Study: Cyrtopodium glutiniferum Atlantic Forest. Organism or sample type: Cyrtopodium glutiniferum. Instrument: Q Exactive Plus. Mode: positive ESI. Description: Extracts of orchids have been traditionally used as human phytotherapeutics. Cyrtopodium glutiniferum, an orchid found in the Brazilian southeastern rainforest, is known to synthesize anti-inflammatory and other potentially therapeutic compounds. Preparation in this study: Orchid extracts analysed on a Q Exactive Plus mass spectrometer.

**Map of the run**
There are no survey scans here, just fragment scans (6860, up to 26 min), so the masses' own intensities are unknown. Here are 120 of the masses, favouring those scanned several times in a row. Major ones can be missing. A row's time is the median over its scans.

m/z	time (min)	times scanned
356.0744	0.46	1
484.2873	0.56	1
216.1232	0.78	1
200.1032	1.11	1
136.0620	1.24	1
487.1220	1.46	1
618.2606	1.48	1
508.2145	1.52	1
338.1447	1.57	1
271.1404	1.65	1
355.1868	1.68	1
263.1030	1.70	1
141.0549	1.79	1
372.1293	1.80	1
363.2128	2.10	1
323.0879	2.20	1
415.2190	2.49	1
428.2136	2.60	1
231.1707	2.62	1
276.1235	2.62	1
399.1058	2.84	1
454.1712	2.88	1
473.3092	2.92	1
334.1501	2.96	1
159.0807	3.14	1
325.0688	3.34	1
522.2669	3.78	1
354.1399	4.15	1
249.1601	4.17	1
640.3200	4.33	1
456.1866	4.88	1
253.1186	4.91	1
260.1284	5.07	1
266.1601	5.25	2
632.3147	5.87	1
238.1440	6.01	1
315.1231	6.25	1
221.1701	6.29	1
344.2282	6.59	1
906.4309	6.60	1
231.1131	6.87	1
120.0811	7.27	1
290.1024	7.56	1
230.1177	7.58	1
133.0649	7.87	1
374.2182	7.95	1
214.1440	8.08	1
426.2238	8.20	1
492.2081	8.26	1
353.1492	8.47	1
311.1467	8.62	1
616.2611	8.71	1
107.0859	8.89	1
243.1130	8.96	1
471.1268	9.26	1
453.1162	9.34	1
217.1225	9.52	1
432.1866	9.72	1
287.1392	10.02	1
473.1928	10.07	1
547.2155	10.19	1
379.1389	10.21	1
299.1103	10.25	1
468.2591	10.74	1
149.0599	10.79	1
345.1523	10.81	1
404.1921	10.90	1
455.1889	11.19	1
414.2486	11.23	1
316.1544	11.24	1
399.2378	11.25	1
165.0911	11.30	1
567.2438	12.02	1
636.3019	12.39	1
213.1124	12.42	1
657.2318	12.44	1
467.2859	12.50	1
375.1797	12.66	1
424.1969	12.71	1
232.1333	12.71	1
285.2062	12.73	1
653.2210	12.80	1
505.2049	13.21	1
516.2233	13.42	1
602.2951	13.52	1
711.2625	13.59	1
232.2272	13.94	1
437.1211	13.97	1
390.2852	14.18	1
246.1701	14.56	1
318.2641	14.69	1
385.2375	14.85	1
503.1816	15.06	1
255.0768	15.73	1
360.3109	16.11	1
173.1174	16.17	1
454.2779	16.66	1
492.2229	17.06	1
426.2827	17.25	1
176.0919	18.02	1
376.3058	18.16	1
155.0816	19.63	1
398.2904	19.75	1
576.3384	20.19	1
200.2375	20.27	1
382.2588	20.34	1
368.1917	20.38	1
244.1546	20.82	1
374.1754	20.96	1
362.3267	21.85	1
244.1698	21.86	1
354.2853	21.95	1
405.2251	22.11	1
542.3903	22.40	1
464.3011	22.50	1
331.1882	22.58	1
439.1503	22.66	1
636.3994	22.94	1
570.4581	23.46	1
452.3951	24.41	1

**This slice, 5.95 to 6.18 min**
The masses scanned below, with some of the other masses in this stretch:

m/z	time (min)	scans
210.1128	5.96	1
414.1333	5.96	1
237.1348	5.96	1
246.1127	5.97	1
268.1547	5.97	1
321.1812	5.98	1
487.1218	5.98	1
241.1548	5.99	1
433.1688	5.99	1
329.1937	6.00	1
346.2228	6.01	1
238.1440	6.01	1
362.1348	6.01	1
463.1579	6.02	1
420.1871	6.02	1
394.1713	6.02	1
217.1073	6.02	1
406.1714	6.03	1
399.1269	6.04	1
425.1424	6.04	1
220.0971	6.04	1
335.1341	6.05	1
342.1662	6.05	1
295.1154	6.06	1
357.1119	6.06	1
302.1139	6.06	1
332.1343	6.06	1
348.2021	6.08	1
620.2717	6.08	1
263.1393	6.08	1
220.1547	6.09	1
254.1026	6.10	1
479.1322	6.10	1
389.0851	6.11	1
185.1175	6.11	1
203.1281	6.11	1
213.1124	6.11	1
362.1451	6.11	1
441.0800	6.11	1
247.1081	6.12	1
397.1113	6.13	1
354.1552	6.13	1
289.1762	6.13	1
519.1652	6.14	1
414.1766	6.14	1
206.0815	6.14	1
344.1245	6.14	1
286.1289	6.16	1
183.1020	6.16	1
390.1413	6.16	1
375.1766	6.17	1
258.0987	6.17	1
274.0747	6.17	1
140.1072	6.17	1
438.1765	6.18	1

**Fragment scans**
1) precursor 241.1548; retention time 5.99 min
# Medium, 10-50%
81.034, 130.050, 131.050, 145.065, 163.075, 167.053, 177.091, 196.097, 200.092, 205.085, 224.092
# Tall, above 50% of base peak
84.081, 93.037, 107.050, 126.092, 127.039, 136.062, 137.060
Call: Tentative composition C12H21N2O3+.
Peak formulas, by exact mass: 81.034 = C5H5O+; 84.081 = C5H10N+; 107.050 = C7H7O+; 126.092 = C7H12NO+; 127.039 = C6H7O3+; 130.050 = C5H8NO3+; 131.050 = C9H7O+; 137.060 = C8H9O2+; 145.065 = C10H9O+; 163.075 = C10H11O2+; 177.091 = C11H13O2+; 196.097 = C10H14NO3+ (C2H7N lost)

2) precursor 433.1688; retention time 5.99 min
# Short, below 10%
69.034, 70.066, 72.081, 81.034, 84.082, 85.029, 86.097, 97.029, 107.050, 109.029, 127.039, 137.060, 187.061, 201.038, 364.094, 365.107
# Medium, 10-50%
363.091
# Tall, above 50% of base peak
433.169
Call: Neutral losses: C5H8 to 365.107. By mass alone: 137.060 C8H9O2+, 127.039 C6H7O3+, 109.029 C6H5O2+, 107.050 C7H7O+, 86.097 C5H12N+, 85.029 C4H5O2+, 84.082 C5H10N+, 81.034 C5H5O+, 72.081 C4H10N+, 70.066 C4H8N+, 69.034 C4H5O+. Commonly read as 86.097 (leucine or isoleucine immonium), though other structures fit. No confident formula. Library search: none.

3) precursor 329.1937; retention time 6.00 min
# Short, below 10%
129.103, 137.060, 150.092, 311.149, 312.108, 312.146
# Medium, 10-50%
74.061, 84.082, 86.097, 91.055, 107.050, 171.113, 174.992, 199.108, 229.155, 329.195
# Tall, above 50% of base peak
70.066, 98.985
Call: By mass alone: 150.092 C9H12NO+, 129.103 C6H13N2O+, 107.050 C7H7O+, 91.055 C7H7+, 86.097 C5H12N+, 84.082 C5H10N+, 74.061 C3H8NO+. Commonly read as 86.097 (leucine or isoleucine immonium), 84.082 (lysine or pipecolate immonium), though other structures fit. No confident formula. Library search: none.

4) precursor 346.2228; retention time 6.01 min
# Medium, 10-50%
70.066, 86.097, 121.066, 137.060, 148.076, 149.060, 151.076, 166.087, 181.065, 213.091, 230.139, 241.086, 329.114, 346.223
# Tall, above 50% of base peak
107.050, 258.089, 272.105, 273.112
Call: Tentative composition C17H32NO6+. The call may need more than this one scan.

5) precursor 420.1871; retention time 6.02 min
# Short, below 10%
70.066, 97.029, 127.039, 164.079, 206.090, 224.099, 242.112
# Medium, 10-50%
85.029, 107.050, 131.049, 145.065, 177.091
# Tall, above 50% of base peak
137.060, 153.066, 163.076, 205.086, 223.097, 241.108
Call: C18H30NO10+; most likely C18H26O10 as [M+NH4]+. No structure assigned.
Peak formulas, by exact mass: 85.029 = C4H5O2+; 97.029 = C5H5O2+; 107.050 = C7H7O+; 127.039 = C6H7O3+; 131.049 = C9H7O+; 137.060 = C8H9O2+; 145.065 = C10H9O+; 163.076 = C10H11O2+; 177.091 = C11H13O2+; 205.086 = C12H13O3+; 223.097 = C12H15O4+; 241.108 = C12H17O5+

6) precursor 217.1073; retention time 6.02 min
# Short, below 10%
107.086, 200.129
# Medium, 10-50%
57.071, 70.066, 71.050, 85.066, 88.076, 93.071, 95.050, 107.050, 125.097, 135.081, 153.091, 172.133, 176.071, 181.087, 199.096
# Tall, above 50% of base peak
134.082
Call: Neutral losses: H2O to 199.096, CH2O2 + H2O to 153.091, C5H8O4 to 85.066, C6H10O4 to 71.050. By mass alone: 125.097 C8H13O+, 107.086 C8H11+, 95.050 C6H7O+, 93.071 C7H9+, 88.076 C4H10NO+, 85.066 C5H9O+, 71.050 C4H7O+, 70.066 C4H8N+. Commonly read as 70.066 (proline immonium), though other structures fit. No confident formula. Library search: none.

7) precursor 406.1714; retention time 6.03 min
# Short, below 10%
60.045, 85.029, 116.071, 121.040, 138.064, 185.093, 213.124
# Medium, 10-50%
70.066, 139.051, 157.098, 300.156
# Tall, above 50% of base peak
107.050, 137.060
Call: Tentative composition C17H28NO10+.
Peak formulas, by exact mass: 107.050 = C7H7O+; 137.060 = C8H9O2+

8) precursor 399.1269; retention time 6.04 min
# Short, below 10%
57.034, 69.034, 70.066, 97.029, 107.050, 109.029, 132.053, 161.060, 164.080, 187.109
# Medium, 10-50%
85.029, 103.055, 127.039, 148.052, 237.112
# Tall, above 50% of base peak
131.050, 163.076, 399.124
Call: By mass alone: 127.039 C6H7O3+, 109.029 C6H5O2+, 107.050 C7H7O+, 103.055 C8H7+, 97.029 C5H5O2+, 85.029 C4H5O2+, 69.034 C4H5O+, 57.034 C3H5O+. No confident formula. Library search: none.

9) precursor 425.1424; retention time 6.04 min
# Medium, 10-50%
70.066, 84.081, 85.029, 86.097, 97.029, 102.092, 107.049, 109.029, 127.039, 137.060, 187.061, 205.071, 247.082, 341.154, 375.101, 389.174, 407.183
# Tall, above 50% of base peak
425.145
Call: Appears at about the same time as scan 5, and together they fit one molecule, C18H26O10, as [M+NH4]+ there and [M+Na]+ here. From this scan alone: By mass alone: 127.039 C6H7O3+, 109.029 C6H5O2+, 107.049 C7H7O+, 102.092 C5H12NO+, 97.029 C5H5O2+, 86.097 C5H12N+, 85.029 C4H5O2+, 84.081 C5H10N+. Commonly read as 86.097 (leucine or isoleucine immonium), 84.081 (lysine or pipecolate immonium), though other structures fit. No confident formula. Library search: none.

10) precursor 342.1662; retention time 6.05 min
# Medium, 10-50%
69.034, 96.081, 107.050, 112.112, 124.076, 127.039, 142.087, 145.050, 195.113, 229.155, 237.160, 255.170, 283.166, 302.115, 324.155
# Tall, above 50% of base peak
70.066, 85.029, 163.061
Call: By mass alone: 163.061 C6H11O5+, 145.050 C6H9O4+, 142.087 C7H12NO2+, 127.039 C6H7O3+, 124.076 C7H10NO+, 112.112 C7H14N+, 107.050 C7H7O+, 96.081 C6H10N+, 85.029 C4H5O2+, 69.034 C4H5O+. Commonly read as 163.061 (hexose oxonium), though other structures fit. No confident formula. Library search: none.

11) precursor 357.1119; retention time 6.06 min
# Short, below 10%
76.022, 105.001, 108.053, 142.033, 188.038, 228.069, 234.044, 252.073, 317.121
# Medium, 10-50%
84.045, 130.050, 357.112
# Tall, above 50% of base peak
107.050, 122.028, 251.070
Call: C15H21N2O6S+; most likely C15H20N2O6S as [M+H]+. No structure assigned. Likely class: Carboxylic acids and derivatives.
Peak formulas, by exact mass: 76.022 = C2H6NS+; 84.045 = C4H6NO+; 105.001 = C3H5O2S+; 107.050 = C7H7O+; 122.028 = C3H8NO2S+; 130.050 = C5H8NO3+; 142.033 = C6H8NOS+; 188.038 = C7H10NO3S+; 228.069 = C10H14NO3S+; 234.044 = C8H12NO5S+; 251.070 = C8H15N2O5S+; 357.112 = C15H21N2O6S+ precursor

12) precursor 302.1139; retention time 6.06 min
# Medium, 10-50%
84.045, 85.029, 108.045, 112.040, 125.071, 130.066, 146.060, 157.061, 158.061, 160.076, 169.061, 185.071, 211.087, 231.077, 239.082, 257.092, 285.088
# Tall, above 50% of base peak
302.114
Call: Composition C15H16N3O4+; not identified further.
Peak formulas, by exact mass: 84.045 = C4H6NO+; 85.029 = C4H5O2+; 108.045 = C6H6NO+; 112.040 = C5H6NO2+; 125.071 = C6H9N2O+; 130.066 = C9H8N+; 146.060 = C9H8NO+; 157.061 = C6H9N2O3+; 158.061 = C10H8NO+; 160.076 = C10H10NO+; 169.061 = C7H9N2O3+; 185.071 = C11H9N2O+; 211.087 = C13H11N2O+ (C2H5NO3 lost); 231.077 = C12H11N2O3+ (C3H5NO lost); 239.082 = C14H11N2O2+ (CH5NO2 lost); 257.092 = C14H13N2O3+ (CH3NO lost); 285.088 = C15H13N2O4+ (NH3 lost); 302.114 = C15H16N3O4+ precursor

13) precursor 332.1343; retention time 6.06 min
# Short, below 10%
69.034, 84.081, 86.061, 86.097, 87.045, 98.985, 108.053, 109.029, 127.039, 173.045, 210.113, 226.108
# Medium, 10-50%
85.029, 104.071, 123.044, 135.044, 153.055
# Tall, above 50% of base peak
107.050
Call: Composition C14H22NO8+; not identified further.
Peak formulas, by exact mass: 85.029 = C4H5O2+; 87.045 = C4H7O2+; 107.050 = C7H7O+; 109.029 = C6H5O2+; 123.044 = C7H7O2+; 127.039 = C6H7O3+; 135.044 = C8H7O2+; 153.055 = C8H9O3+; 210.113 = C11H16NO3+; 226.108 = C11H16NO4+

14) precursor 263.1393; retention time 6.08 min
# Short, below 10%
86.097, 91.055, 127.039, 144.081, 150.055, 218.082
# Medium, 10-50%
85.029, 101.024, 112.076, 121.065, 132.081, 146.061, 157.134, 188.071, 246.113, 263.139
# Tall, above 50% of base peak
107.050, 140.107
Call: Composition C14H19N2O3+; not identified further.
Peak formulas, by exact mass: 85.029 = C4H5O2+; 86.097 = C5H12N+; 91.055 = C7H7+; 101.024 = C4H5O3+; 107.050 = C7H7O+; 112.076 = C6H10NO+; 121.065 = C8H9O+; 127.039 = C6H7O3+; 132.081 = C9H10N+; 140.107 = C8H14NO+; 144.081 = C10H10N+; 146.061 = C9H8NO+; 150.055 = C8H8NO2+; 188.071 = C11H10NO2+ (C3H9NO lost); 218.082 = C12H12NO3+ (C2H7N lost); 246.113 = C14H16NO3+ (NH3 lost); 263.139 = C14H19N2O3+ precursor

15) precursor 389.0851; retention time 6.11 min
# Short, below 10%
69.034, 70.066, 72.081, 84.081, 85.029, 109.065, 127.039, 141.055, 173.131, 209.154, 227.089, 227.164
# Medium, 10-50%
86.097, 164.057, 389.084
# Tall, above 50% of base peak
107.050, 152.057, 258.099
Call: By mass alone: 164.057 C6H6N5O+, 141.055 C7H9O3+, 107.050 C7H7O+, 86.097 C5H12N+, 84.081 C5H10N+, 70.066 C4H8N+. Ranked ion formulas (unconfirmed): C15H21N2O6S2+ 0.08. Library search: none.

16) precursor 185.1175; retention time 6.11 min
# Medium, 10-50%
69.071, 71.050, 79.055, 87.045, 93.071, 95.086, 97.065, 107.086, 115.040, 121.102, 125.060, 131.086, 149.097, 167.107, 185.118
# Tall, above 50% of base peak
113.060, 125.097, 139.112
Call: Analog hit: 3-hydroxy-4-decenoic acid | CCCCCC=CC(O)CC(=O)O | [M+H-H2O]+ | delta +15.9949 | +O. (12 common, 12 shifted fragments) That gives C10H17O3+. Treat the relationship as a lead only.
Peak formulas, by exact mass: 69.071 = C5H9+; 71.050 = C4H7O+; 79.055 = C6H7+; 87.045 = C4H7O2+ (C6H10O lost); 93.071 = C7H9+ (C3H8O3 lost); 95.086 = C7H11+ (C3H6O3 lost); 97.065 = C6H9O+ (C4H8O2 lost); 107.086 = C8H11+ (C2H6O3 lost); 113.060 = C6H9O2+ (C4H8O lost); 115.040 = C5H7O3+ (C5H10 lost); 125.060 = C7H9O2+ (C3H8O lost); 125.097 = C8H13O+ (C2H4O2 lost); 131.086 = C10H11+ (3 H2O lost); 139.112 = C9H15O+ (CH2O2 lost); 149.097 = C10H13O+ (2 H2O lost); 167.107 = C10H15O2+ (H2O lost); 185.118 = C10H17O3+ precursor

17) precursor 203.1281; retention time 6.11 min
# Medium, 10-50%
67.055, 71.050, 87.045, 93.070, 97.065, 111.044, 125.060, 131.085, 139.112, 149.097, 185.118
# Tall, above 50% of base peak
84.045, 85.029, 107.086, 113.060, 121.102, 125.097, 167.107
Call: Composition C10H19O4+; not identified further.
Peak formulas, by exact mass: 67.055 = C5H7+; 71.050 = C4H7O+; 85.029 = C4H5O2+; 87.045 = C4H7O2+; 93.070 = C7H9+; 97.065 = C6H9O+; 107.086 = C8H11+; 111.044 = C6H7O2+; 113.060 = C6H9O2+ (C4H10O2 lost); 121.102 = C9H13+; 125.060 = C7H9O2+; 125.097 = C8H13O+ (C2H6O3 lost); 131.085 = C10H11+; 139.112 = C9H15O+ (CH2O2 + H2O lost); 149.097 = C10H13O+ (3 H2O lost); 167.107 = C10H15O2+ (2 H2O lost); 185.118 = C10H17O3+ (H2O lost)

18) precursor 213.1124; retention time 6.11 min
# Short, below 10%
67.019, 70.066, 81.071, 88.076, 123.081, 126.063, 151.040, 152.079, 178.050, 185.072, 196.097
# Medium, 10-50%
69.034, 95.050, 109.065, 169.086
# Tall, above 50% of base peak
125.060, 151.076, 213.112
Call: C11H17O4+; most likely C11H16O4 as [M+H]+. No structure assigned.
Peak formulas, by exact mass: 67.019 = C4H3O+; 69.034 = C4H5O+; 81.071 = C6H9+; 95.050 = C6H7O+; 109.065 = C7H9O+; 123.081 = C8H11O+ (C3H6O3 lost); 125.060 = C7H9O2+ (C4H8O2 lost); 151.040 = C8H7O3+; 151.076 = C9H11O2+ (C2H6O2 lost); 169.086 = C9H13O3+ (C2H4O lost); 213.112 = C11H17O4+ precursor

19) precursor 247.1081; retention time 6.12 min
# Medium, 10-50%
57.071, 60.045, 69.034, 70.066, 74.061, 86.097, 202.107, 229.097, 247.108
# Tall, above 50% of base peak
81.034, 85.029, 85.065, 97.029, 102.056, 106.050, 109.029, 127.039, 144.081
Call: C13H15N2O3+; most likely C13H14N2O3 as [M+H]+. No structure assigned.
Peak formulas, by exact mass: 57.071 = C4H9+; 60.045 = C2H6NO+; 69.034 = C4H5O+; 70.066 = C4H8N+; 74.061 = C3H8NO+; 81.034 = C5H5O+; 85.029 = C4H5O2+; 85.065 = C5H9O+; 97.029 = C5H5O2+; 102.056 = C4H8NO2+; 106.050 = C3H8NO3+; 109.029 = C6H5O2+; 127.039 = C6H7O3+; 144.081 = C10H10N+; 247.108 = C13H15N2O3+ precursor

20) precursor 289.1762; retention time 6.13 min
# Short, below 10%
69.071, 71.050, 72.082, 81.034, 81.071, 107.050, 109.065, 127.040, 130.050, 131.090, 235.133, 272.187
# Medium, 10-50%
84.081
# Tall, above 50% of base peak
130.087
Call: C13H25N2O5+; most likely C13H24N2O5 as [M+H]+. No structure assigned. Likely class: Carboxylic acids and derivatives.
Peak formulas, by exact mass: 84.081 = C5H10N+; 107.050 = C7H7O+; 109.065 = C7H9O+; 130.050 = C5H8NO3+; 130.087 = C6H12NO2+

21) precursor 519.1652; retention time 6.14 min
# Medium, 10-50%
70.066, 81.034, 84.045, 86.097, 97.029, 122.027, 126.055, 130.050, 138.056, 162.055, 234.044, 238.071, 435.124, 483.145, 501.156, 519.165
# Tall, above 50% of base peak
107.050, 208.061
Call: Tentative composition C21H31N2O11S+.
Peak formulas, by exact mass: 70.066 = C4H8N+; 81.034 = C5H5O+; 84.045 = C4H6NO+; 86.097 = C5H12N+; 97.029 = C5H5O2+; 107.050 = C7H7O+; 122.027 = C3H8NO2S+; 126.055 = C6H8NO2+; 130.050 = C5H8NO3+; 138.056 = C7H8NO2+; 162.055 = C9H8NO2+; 208.061 = C10H10NO4+; 234.044 = C8H12NO5S+; 435.124 = C20H23N2O7S+; 483.145 = C21H27N2O9S+ (2 H2O lost); 501.156 = C21H29N2O10S+ (H2O lost); 519.165 = C21H31N2O11S+ precursor

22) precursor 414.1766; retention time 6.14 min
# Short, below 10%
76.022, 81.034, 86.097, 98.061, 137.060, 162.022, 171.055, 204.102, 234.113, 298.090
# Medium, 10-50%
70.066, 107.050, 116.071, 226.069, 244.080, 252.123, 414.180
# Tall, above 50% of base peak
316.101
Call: Tentative composition C19H28NO9+. This scan alone may not settle the call.

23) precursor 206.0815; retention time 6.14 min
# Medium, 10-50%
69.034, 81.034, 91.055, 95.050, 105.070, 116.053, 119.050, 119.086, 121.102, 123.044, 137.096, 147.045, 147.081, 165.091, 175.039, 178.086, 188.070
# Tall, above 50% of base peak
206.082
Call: Tentative composition C11H12NO3+.
Peak formulas, by exact mass: 69.034 = C4H5O+; 81.034 = C5H5O+; 91.055 = C7H7+; 95.050 = C6H7O+; 105.070 = C8H9+; 119.050 = C8H7O+ (C3H5NO2 lost); 119.086 = C9H11+ (C2HNO3 lost); 123.044 = C7H7O2+ (C4H5NO lost); 147.045 = C9H7O2+ (C2H5NO lost); 147.081 = C10H11O+ (CHNO2 lost); 175.039 = C10H7O3+ (CH5N lost); 178.086 = C10H12NO2+ (CO lost); 188.070 = C11H10NO2+ (H2O lost); 206.082 = C11H12NO3+ precursor

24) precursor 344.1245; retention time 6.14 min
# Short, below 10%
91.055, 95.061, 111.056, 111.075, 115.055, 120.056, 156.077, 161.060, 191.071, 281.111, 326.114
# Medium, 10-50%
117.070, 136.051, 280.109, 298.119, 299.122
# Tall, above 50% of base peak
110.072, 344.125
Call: C17H18N3O5+; most likely C17H17N3O5 as [M+H]+. No structure assigned. Likely class: Carboxylic acids and derivatives.
Peak formulas, by exact mass: 91.055 = C7H7+; 95.061 = C5H7N2+; 110.072 = C5H8N3+; 111.056 = C5H7N2O+; 117.070 = C9H9+; 120.056 = C6H6N3+; 136.051 = C6H6N3O+; 161.060 = C10H9O2+; 280.109 = C16H14N3O2+ (CH2O2 + H2O lost); 298.119 = C16H16N3O3+ (CH2O2 lost); 326.114 = C17H16N3O4+ (H2O lost); 344.125 = C17H18N3O5+ precursor

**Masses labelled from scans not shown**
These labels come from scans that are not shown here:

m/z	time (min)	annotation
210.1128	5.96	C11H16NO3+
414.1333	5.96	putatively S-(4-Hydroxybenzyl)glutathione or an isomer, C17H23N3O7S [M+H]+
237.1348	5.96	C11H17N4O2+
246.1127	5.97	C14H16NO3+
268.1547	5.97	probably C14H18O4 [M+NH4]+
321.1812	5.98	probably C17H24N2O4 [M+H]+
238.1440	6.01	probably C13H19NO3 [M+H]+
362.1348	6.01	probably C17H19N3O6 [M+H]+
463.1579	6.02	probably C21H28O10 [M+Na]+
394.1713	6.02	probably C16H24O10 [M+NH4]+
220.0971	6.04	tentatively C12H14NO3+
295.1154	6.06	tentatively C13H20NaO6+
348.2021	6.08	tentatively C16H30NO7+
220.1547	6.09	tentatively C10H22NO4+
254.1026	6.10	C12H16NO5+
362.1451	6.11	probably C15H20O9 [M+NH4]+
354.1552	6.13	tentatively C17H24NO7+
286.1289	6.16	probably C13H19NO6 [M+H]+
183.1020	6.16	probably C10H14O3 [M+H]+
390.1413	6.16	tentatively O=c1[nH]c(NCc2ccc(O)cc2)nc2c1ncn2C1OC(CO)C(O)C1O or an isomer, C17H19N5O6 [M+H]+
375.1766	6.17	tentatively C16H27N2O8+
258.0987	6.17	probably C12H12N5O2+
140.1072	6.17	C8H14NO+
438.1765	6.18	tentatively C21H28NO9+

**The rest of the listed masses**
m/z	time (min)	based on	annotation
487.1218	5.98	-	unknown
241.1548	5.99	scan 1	tentatively C12H21N2O3+
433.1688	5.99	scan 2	unknown
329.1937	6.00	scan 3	unknown
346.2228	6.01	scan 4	tentatively C17H32NO6+
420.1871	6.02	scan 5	probably C18H26O10 [M+NH4]+
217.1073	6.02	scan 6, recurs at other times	unknown (perhaps background, or a peak's tail)
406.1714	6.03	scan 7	tentatively C17H28NO10+
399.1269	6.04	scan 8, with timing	probably [M+Na]+ of the molecule that gives 394.1713 (C16H24O10)
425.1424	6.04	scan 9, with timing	probably [M+Na]+ of the molecule that gives 420.1871 (C18H26O10)
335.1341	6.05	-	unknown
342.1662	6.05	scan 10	unknown
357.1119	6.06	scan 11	probably C15H20N2O6S [M+H]+
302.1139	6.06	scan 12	C15H16N3O4+
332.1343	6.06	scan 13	C14H22NO8+
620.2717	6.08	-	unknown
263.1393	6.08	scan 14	C14H19N2O3+
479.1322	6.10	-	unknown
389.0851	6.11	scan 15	unknown
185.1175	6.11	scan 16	C10H17O3+
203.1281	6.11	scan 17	C10H19O4+
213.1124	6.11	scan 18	probably C11H16O4 [M+H]+
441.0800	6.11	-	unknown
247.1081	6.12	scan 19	probably C13H14N2O3 [M+H]+
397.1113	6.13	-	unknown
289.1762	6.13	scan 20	probably C13H24N2O5 [M+H]+
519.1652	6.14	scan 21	tentatively C21H31N2O11S+
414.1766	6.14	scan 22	tentatively C19H28NO9+
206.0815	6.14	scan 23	tentatively C11H12NO3+
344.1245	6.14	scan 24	probably C17H17N3O5 [M+H]+
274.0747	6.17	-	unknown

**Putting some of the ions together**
- At 6.02 min, 2 masses probably come from one molecule, C18H26O10: 420.1871 [M+NH4]+ and 425.1424 [M+Na]+.
- At 6.02 min, 2 masses probably come from one molecule, C16H24O10: 394.1713 [M+NH4]+ and 399.1269 [M+Na]+.